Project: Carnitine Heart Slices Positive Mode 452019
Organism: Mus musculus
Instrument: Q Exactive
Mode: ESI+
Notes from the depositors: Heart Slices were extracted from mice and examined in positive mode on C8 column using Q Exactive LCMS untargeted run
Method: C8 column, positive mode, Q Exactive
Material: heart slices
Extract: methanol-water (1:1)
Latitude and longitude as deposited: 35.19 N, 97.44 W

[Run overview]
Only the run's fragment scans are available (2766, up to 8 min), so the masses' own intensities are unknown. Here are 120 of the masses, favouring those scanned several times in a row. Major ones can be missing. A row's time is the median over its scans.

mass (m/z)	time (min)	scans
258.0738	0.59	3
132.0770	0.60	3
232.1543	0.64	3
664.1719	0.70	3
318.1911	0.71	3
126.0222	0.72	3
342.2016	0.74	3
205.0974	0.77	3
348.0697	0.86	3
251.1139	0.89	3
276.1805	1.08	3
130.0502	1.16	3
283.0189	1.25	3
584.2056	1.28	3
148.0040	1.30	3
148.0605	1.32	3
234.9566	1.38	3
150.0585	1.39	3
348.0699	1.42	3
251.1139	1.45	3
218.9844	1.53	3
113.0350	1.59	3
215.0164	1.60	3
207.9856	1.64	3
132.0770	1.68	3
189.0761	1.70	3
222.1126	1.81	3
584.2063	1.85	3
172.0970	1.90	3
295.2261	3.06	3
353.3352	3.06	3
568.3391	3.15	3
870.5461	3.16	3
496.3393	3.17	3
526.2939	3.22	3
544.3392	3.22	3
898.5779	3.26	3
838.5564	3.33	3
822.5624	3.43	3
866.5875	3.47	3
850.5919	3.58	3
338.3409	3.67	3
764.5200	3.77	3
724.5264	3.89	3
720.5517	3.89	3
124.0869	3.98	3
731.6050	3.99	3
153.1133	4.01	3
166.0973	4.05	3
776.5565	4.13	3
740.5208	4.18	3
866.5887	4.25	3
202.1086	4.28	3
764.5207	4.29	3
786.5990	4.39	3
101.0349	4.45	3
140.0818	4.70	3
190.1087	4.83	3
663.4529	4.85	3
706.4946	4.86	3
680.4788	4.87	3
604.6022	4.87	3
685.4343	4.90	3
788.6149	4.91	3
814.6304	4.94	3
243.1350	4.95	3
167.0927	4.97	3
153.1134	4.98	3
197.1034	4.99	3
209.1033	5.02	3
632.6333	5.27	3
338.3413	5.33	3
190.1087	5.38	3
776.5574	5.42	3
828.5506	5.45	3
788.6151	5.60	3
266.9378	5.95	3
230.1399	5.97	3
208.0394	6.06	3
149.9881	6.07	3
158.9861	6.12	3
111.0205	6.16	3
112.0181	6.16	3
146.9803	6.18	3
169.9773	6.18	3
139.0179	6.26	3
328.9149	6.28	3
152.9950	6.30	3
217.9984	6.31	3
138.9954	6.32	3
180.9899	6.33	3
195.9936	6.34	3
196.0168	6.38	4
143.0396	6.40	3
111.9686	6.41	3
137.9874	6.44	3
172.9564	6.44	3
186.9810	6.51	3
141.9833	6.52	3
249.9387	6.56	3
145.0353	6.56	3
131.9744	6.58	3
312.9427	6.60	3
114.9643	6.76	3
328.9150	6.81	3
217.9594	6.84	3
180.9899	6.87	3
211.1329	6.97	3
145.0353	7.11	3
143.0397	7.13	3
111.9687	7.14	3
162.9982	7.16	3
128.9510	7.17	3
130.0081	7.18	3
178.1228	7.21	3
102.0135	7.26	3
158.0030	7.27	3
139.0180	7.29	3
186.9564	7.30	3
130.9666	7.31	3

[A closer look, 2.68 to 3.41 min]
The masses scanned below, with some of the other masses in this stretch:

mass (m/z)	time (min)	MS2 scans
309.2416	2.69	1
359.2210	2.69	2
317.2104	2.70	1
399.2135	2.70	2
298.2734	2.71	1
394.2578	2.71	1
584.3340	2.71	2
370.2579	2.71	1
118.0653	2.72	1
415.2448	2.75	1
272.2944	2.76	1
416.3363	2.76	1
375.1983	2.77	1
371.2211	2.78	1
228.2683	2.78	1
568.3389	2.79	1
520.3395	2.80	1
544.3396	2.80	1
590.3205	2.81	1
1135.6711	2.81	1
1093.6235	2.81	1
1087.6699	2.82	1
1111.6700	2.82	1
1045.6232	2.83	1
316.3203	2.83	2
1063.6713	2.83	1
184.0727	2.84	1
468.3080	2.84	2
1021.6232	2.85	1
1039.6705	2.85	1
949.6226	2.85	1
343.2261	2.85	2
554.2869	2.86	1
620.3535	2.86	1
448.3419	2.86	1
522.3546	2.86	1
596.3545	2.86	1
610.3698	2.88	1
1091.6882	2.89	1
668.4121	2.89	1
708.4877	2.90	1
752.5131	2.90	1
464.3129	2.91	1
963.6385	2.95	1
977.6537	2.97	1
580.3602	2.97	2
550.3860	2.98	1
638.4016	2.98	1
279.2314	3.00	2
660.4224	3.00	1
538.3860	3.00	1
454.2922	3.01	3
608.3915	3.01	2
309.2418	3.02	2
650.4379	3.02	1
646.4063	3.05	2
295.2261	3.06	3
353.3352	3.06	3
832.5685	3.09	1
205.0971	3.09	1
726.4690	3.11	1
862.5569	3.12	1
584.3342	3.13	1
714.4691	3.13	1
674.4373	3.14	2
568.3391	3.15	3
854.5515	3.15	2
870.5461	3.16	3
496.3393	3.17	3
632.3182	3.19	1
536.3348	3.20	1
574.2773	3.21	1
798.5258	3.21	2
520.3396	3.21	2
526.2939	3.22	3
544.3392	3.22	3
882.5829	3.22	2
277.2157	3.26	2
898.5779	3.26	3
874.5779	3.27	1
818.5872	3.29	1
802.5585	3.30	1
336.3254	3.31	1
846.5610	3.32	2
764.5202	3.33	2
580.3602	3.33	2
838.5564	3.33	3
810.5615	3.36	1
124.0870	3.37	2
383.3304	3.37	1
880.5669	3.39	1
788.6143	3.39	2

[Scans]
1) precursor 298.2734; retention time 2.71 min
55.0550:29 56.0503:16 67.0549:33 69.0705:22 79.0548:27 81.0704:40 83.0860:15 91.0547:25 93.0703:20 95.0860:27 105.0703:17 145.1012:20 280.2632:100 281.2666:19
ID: Tentatively the lipid SPB 18:2;O2 (C18H35NO2, [M+H]+). Confidence 0.52.
Assigned peaks: 280.2632 = C18H34NO+ (H2O lost); 145.1012 = C11H13+; 105.0703 = C8H9+; 95.0860 = C7H11+; 93.0703 = C7H9+; 91.0547 = C7H7+; 83.0860 = C6H11+; 81.0704 = C6H9+; 79.0548 = C6H7+; 69.0705 = C5H9+; 67.0549 = C5H7+; 56.0503 = C3H6N+; 55.0550 = C4H7+

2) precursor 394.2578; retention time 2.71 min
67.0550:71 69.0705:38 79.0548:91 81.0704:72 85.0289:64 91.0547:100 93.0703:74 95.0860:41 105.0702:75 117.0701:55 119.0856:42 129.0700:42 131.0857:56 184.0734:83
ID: Ranked ion formulas (unconfirmed): C22H36NO5+, score 0.87. Assuming C22H36NO5+: assigned ions: 131.0857 C10H11+, 129.0700 C10H9+, 119.0856 C9H11+, 117.0701 C9H9+, 105.0702 C8H9+, 95.0860 C7H11+, 93.0703 C7H9+, 91.0547 C7H7+, 85.0289 C4H5O2+, 81.0704 C6H9+, 79.0548 C6H7+, 69.0705 C5H9+, 67.0550 C5H7+.

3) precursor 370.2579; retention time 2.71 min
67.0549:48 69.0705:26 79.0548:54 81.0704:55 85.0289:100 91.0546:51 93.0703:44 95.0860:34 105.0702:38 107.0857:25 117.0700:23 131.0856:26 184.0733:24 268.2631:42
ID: Tentatively the lipid CAR 13:2;O (C20H35NO5, [M+H]+). This scan alone may not settle the call. Confidence 0.53.
Assigned peaks: 268.2631 = C17H34NO+; 131.0856 = C10H11+; 117.0700 = C9H9+; 107.0857 = C8H11+; 105.0702 = C8H9+; 95.0860 = C7H11+; 93.0703 = C7H9+; 91.0546 = C7H7+; 85.0289 = C4H5O2+; 81.0704 = C6H9+; 79.0548 = C6H7+; 69.0705 = C5H9+; 67.0549 = C5H7+

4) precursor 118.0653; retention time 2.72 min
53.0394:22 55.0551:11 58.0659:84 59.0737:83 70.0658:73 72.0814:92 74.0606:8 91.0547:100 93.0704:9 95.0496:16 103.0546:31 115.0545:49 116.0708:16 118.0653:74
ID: The ion is C8H8N+.

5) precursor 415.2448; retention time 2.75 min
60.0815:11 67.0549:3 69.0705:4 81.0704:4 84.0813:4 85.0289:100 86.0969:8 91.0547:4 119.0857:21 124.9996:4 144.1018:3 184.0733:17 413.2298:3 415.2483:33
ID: Tentative composition C23H36NaO5+. This ion alone may not settle the call. Confidence 0.69.
Assigned peaks: 415.2483 = C23H36NaO5+ (precursor); 119.0857 = C9H11+; 85.0289 = C4H5O2+; 81.0704 = C6H9+; 69.0705 = C5H9+

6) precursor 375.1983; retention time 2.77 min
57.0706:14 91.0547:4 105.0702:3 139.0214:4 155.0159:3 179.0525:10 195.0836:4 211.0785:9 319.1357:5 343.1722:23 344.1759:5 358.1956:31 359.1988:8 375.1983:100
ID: Likely iron adduct ion: FeC18H38NOCl+. Confidence 0.62.

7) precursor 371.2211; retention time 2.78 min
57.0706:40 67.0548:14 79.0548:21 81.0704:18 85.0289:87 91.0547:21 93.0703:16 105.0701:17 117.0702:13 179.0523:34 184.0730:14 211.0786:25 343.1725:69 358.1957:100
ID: Tentative composition C23H31O4+. Confidence 0.80.
Assigned peaks: 117.0702 = C9H9+; 105.0701 = C8H9+; 93.0703 = C7H9+; 91.0547 = C7H7+; 85.0289 = C4H5O2+; 81.0704 = C6H9+; 79.0548 = C6H7+; 67.0548 = C5H7+; 57.0706 = C4H9+

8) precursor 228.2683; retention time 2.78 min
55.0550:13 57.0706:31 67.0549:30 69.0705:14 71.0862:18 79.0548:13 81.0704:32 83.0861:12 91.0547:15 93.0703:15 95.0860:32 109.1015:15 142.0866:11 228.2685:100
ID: C15H34N+; most likely C15H30 as [M+NH4]+. No structure assigned.

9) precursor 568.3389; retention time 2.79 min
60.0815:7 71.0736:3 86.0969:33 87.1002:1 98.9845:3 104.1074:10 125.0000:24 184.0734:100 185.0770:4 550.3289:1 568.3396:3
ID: Level 3: LPC 22:6 | C30H50NO7P | [M+H]+.
Assigned peaks: 568.3396 = C30H51NO7P+ (precursor); 184.0734 = C5H15NO4P+; 125.0000 = C2H6O4P+; 104.1074 = C5H14NO+; 86.0969 = C5H12N+; 60.0815 = C3H10N+

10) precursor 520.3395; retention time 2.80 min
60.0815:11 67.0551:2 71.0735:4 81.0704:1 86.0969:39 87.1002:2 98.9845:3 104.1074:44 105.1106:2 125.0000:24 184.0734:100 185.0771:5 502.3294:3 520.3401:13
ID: LPC 18:2, C26H50NO7P, [M+H]+; lysophosphatidylcholine by its class-specific fragments.
Assigned peaks: 520.3401 = C26H51NO7P+ (precursor); 184.0734 = C5H15NO4P+; 125.0000 = C2H6O4P+; 104.1074 = C5H14NO+; 86.0969 = C5H12N+; 60.0815 = C3H10N+

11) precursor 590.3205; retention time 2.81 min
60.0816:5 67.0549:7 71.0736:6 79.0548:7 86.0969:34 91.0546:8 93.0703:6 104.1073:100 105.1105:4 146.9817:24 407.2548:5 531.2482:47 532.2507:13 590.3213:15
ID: Elutes with scan 9, and the two masses fit one molecule, C30H50NO7P, as [M+H]+ there and [M+Na]+ here. Tentatively the lipid LPC 22:6 (C30H50NO7P, [M+Na]+). Confidence 0.70.
Assigned peaks: 590.3213 = C30H50NNaO7P+ (precursor); 531.2482 = C27H41NaO7P+ (C3H9N lost); 407.2548 = C18H41NaO6P+; 146.9817 = C2H5NaO4P+; 104.1073 = C5H14NO+; 93.0703 = C7H9+; 91.0546 = C7H7+; 86.0969 = C5H12N+; 79.0548 = C6H7+; 67.0549 = C5H7+; 60.0816 = C3H10N+

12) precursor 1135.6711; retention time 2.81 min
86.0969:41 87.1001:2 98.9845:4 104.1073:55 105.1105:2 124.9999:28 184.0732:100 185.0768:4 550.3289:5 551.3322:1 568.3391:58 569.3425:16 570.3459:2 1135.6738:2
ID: Comes out with scan 9, and together they fit one molecule, C30H50NO7P, as [M+H]+ there and [2M+H]+ here. The ion is then C60H101N2O14P2+.
Assigned peaks: 1135.6738 = C60H101N2O14P2+ (precursor); 184.0732 = C5H15NO4P+; 124.9999 = C2H6O4P+; 104.1073 = C5H14NO+; 98.9845 = H4O4P+; 86.0969 = C5H12N+

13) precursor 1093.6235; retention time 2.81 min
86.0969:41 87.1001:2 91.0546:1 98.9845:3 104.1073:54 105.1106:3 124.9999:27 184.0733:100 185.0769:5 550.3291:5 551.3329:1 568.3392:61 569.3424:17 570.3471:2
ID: Low-mass fragments fit 104.1073 C5H14NO+, 86.0969 C5H12N+. Commonly read as 104.1073 (choline), though other structures fit.

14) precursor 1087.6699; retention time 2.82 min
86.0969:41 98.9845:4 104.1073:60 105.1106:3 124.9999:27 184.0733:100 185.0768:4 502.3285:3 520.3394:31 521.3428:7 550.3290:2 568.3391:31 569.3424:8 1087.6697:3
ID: Tentative composition C56H101N2O14P2+. Confidence 0.59.
Assigned peaks: 1087.6697 = C56H101N2O14P2+ (precursor); 184.0733 = C5H15NO4P+; 124.9999 = C2H6O4P+; 104.1073 = C5H14NO+; 86.0969 = C5H12N+

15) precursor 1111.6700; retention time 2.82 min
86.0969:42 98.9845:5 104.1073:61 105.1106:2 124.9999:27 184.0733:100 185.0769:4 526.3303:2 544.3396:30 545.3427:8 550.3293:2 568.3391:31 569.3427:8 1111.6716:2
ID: Low-mass fragments fit 104.1073 C5H14NO+, 86.0969 C5H12N+. Commonly read as 104.1073 (choline), though other structures fit.

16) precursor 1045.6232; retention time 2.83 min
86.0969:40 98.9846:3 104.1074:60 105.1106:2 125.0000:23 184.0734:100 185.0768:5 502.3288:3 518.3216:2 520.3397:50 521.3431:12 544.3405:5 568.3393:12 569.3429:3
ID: Low-mass fragments fit 104.1074 C5H14NO+, 86.0969 C5H12N+. Commonly read as 104.1074 (choline), though other structures fit.

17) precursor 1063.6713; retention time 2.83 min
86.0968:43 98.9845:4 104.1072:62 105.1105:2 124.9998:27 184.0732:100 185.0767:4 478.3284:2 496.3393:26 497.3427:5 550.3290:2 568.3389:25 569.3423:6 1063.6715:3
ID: Tentative composition C54H101N2O14P2+. Confidence 0.51.
Assigned peaks: 1063.6715 = C54H101N2O14P2+ (precursor); 184.0732 = C5H15NO4P+; 124.9998 = C2H6O4P+; 104.1072 = C5H14NO+; 98.9845 = H4O4P+; 86.0968 = C5H12N+

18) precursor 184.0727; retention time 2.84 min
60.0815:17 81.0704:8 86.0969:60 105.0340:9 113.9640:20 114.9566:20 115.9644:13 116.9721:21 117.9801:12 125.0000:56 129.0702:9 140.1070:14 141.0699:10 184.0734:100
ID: The ion is C5H15NO4P+. May be an in-source fragment.

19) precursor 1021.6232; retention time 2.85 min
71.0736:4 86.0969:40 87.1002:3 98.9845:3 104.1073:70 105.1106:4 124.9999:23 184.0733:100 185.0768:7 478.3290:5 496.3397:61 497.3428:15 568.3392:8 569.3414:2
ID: Low-mass fragments fit 104.1073 C5H14NO+, 86.0969 C5H12N+. Commonly read as 104.1073 (choline), though other structures fit.

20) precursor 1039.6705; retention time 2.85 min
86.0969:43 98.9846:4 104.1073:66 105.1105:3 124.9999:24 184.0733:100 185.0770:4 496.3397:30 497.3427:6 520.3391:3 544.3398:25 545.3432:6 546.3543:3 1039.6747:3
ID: Appears at about the same time as scan 10, and the two masses fit one molecule, C26H50NO7P, as [M+H]+ there and [2M+H]+ here. That would make the ion C52H101N2O14P2+.
Assigned peaks: 1039.6747 = C52H101N2O14P2+ (precursor); 184.0733 = C5H15NO4P+; 124.9999 = C2H6O4P+; 104.1073 = C5H14NO+; 86.0969 = C5H12N+

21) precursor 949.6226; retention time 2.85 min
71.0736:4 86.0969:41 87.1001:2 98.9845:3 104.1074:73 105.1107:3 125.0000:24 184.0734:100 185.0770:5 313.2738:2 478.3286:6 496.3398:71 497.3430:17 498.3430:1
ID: Low-mass fragments fit 104.1074 C5H14NO+, 86.0969 C5H12N+. Commonly read as 104.1074 (choline), though other structures fit.

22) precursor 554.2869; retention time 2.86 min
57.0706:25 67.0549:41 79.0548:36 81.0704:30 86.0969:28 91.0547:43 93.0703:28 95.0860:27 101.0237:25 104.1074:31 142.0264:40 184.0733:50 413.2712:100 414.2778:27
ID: Precursor loses C2H8NO4P to 413.2712. Low-mass fragments fit 104.1074 C5H14NO+, 101.0237 C4H5O3+, 95.0860 C7H11+, 93.0703 C7H9+, 91.0547 C7H7+, 86.0969 C5H12N+, 81.0704 C6H9+, 79.0548 C6H7+, 67.0549 C5H7+, 57.0706 C4H9+. Commonly read as 104.1074 (choline), 91.0547 (benzyl or tropylium), though other structures fit. Ranked ion formulas (unconfirmed): C28H45NO8P+, score 0.39.

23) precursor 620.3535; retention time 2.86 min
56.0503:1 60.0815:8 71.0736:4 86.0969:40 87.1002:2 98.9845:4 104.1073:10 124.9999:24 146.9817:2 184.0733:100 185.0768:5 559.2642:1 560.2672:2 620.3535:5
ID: Low-mass fragments fit 104.1073 C5H14NO+, 86.0969 C5H12N+, 60.0815 C3H10N+.

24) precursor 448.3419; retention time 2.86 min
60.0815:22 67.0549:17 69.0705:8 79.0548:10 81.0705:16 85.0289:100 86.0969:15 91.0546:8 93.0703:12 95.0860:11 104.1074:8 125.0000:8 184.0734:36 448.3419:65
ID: Low-mass fragments fit 104.1074 C5H14NO+, 95.0860 C7H11+, 93.0703 C7H9+, 91.0546 C7H7+, 86.0969 C5H12N+, 85.0289 C4H5O2+, 81.0705 C6H9+, 79.0548 C6H7+, 69.0705 C5H9+, 67.0549 C5H7+, 60.0815 C3H10N+. Commonly read as 85.0289 (the acylcarnitine marker), though other structures fit.

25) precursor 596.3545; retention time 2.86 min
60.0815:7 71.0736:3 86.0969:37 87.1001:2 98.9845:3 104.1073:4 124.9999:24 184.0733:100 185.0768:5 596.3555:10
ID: Probably PC 20:1;O2, C28H54NO10P, as [M+H]+. Confidence 0.78.
Assigned peaks: 596.3555 = C28H55NO10P+ (precursor); 184.0733 = C5H15NO4P+; 124.9999 = C2H6O4P+; 86.0969 = C5H12N+; 60.0815 = C3H10N+

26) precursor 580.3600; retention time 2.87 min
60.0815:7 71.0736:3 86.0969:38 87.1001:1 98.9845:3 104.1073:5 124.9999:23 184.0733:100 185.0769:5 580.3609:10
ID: C28H55NO9P+; most likely C28H54NO9P as [M+H]+. No structure assigned. Confidence 0.79. Class: Glycerophospholipids.
Assigned peaks: 580.3609 = C28H55NO9P+ (precursor); 184.0733 = C5H15NO4P+; 124.9999 = C2H6O4P+; 104.1073 = C5H14NO+; 86.0969 = C5H12N+; 60.0815 = C3H10N+

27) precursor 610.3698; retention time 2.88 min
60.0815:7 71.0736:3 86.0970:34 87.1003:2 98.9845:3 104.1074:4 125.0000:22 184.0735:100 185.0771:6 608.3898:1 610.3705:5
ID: Tentatively the lipid PC 21:1;O2 (C29H56NO10P, [M+H]+). Confidence 0.97.
Assigned peaks: 610.3705 = C29H57NO10P+ (precursor); 184.0735 = C5H15NO4P+; 125.0000 = C2H6O4P+; 86.0970 = C5H12N+; 60.0815 = C3H10N+

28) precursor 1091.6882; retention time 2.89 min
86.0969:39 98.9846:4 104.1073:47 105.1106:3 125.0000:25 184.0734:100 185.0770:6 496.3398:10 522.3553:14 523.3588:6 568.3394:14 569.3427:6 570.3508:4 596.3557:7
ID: Low-mass fragments fit 104.1073 C5H14NO+, 86.0969 C5H12N+. Commonly read as 104.1073 (choline), though other structures fit.

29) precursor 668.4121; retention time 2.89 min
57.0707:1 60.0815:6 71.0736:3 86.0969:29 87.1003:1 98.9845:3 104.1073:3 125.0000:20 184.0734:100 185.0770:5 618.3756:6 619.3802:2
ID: Low-mass fragments fit 86.0969 C5H12N+, 60.0815 C3H10N+.

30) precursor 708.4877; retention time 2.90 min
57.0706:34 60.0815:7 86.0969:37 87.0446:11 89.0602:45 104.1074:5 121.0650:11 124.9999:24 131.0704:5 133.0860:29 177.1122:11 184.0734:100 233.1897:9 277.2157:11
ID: Low-mass fragments fit 104.1074 C5H14NO+, 89.0602 C4H9O2+, 87.0446 C4H7O2+, 86.0969 C5H12N+, 60.0815 C3H10N+, 57.0706 C4H9+. Commonly read as 89.0602 (polyethylene glycol unit), though other structures fit.

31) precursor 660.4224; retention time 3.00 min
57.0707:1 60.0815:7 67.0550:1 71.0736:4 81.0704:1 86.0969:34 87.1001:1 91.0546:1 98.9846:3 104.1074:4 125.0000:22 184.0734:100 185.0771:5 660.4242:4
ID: Tentatively the lipid PC 26:2;O2 (C34H64NO10P, [M+H-H2O]+). Confidence 0.51.
Assigned peaks: 660.4242 = C34H63NO9P+ (precursor); 184.0734 = C5H15NO4P+; 125.0000 = C2H6O4P+; 86.0969 = C5H12N+; 60.0815 = C3H10N+

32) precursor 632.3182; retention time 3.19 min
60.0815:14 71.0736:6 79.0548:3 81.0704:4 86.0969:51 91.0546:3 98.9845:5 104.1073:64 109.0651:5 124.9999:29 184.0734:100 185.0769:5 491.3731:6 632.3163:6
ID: Low-mass fragments fit 104.1073 C5H14NO+, 86.0969 C5H12N+, 60.0815 C3H10N+. Commonly read as 104.1073 (choline), though other structures fit.

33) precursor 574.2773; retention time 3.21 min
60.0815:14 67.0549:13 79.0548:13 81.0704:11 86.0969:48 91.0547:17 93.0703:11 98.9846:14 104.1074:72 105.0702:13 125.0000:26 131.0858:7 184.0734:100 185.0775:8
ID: Low-mass fragments fit 131.0858 C10H11+, 105.0702 C8H9+, 104.1074 C5H14NO+, 93.0703 C7H9+, 91.0547 C7H7+, 86.0969 C5H12N+, 81.0704 C6H9+, 79.0548 C6H7+, 67.0549 C5H7+, 60.0815 C3H10N+. Commonly read as 104.1074 (choline), 91.0547 (benzyl or tropylium), though other structures fit. Ranked ion formulas (unconfirmed): C32H41NNaO7+, score 0.16.

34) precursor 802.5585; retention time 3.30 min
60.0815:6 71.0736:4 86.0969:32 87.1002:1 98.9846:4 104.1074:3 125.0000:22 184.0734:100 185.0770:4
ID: Low-mass fragments fit 86.0969 C5H12N+, 60.0815 C3H10N+.

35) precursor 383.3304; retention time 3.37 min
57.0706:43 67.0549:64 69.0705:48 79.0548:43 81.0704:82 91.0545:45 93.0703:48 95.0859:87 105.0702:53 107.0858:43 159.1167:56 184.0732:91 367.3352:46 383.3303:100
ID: Low-mass fragments fit 159.1167 C12H15+, 107.0858 C8H11+, 105.0702 C8H9+, 95.0859 C7H11+, 93.0703 C7H9+, 91.0545 C7H7+, 81.0704 C6H9+, 79.0548 C6H7+, 69.0705 C5H9+, 67.0549 C5H7+, 57.0706 C4H9+. Commonly read as 91.0545 (benzyl or tropylium), though other structures fit.

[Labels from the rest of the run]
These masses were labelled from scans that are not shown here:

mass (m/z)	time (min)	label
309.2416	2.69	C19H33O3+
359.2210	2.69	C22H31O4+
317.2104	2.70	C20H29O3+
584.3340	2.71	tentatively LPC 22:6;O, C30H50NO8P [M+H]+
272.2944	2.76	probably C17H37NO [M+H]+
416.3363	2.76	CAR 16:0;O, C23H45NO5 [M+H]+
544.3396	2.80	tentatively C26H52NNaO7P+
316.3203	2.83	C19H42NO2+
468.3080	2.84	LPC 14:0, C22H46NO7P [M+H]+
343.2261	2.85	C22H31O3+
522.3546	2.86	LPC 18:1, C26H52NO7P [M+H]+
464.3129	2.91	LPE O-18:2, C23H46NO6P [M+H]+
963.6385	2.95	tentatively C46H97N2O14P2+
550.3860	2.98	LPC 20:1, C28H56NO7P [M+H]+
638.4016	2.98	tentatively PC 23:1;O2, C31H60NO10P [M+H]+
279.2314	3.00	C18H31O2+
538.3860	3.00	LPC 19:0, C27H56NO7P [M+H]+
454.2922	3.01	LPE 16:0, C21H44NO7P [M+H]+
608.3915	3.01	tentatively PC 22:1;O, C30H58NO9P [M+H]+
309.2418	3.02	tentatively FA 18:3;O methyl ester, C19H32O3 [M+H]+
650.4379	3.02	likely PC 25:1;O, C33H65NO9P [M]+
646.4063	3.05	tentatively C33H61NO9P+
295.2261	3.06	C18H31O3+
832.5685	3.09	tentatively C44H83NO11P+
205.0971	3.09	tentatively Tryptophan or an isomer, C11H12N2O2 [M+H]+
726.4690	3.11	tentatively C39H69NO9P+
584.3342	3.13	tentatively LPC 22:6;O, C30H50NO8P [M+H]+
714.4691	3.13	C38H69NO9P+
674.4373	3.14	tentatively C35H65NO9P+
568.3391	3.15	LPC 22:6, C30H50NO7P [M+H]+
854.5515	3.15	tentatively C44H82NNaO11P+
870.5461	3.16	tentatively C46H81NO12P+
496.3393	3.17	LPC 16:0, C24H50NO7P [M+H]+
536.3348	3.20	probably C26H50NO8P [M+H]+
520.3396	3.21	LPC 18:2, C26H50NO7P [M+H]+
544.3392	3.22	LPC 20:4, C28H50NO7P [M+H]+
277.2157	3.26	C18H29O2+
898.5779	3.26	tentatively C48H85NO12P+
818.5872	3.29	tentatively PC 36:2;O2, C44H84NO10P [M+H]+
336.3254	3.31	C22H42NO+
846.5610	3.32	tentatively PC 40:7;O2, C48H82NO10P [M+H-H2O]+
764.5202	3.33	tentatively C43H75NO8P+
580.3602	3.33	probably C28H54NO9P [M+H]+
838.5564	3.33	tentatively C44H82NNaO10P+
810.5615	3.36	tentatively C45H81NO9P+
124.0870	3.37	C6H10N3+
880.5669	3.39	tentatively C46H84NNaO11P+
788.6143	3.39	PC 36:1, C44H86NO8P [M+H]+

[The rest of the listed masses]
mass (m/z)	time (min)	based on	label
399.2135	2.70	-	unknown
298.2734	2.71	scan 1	tentatively SPB 18:2;O2, C18H35NO2 [M+H]+
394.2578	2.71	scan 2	unknown
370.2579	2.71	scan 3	tentatively CAR 13:2;O, C20H35NO5 [M+H]+
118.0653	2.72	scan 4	probably C8H8N+
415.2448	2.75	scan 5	tentatively C23H36NaO5+
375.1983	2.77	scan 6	probably an iron adduct ion
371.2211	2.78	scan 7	tentatively C23H31O4+
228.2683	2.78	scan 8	probably C15H30 [M+NH4]+
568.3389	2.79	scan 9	LPC 22:6, C30H50NO7P [M+H]+
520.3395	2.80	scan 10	LPC 18:2, C26H50NO7P [M+H]+
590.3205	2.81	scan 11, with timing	probably [M+Na]+ of the molecule that gives 568.3389 (LPC 22:6)
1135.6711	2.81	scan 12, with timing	probably [2M+H]+ of the molecule that gives 568.3389 (LPC 22:6)
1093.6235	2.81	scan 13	unknown
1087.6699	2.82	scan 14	tentatively C56H101N2O14P2+
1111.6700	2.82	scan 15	unknown
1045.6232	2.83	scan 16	unknown
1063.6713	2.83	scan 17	tentatively C54H101N2O14P2+
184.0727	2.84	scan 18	probably C5H15NO4P+
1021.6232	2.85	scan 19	unknown
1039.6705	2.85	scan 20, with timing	probably [2M+H]+ of the molecule that gives 520.3395 (LPC 18:2)
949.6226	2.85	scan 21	unknown
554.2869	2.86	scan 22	unknown
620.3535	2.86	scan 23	unknown
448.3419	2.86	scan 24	unknown
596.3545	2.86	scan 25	likely PC 20:1;O2, C28H54NO10P [M+H]+
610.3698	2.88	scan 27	tentatively PC 21:1;O2, C29H56NO10P [M+H]+
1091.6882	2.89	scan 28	unknown
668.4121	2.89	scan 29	unknown
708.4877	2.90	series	probably an ethoxylated polymer, one of a series 44.026 Da apart in neutral mass
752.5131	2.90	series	probably an ethoxylated polymer, one of a series 44.026 Da apart in neutral mass
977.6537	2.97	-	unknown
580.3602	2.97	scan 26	probably C28H54NO9P [M+H]+
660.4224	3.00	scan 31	tentatively PC 26:2;O2, C34H64NO10P [M+H-H2O]+
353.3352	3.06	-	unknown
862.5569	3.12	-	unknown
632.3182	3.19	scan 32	unknown
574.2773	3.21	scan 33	unknown
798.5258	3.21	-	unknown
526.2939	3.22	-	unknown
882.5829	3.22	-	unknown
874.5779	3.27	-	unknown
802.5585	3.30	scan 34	unknown
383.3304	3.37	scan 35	unknown

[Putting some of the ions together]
- At 2.79 min, 3 masses probably come from one molecule, LPC 22:6 (C30H50NO7P): 568.3389 [M+H]+, 590.3205 [M+Na]+ and 1135.6711 [2M+H]+.
- At 2.80 min, 2 masses probably come from one molecule, LPC 18:2 (C26H50NO7P): 520.3395 [M+H]+ and 1039.6705 [2M+H]+.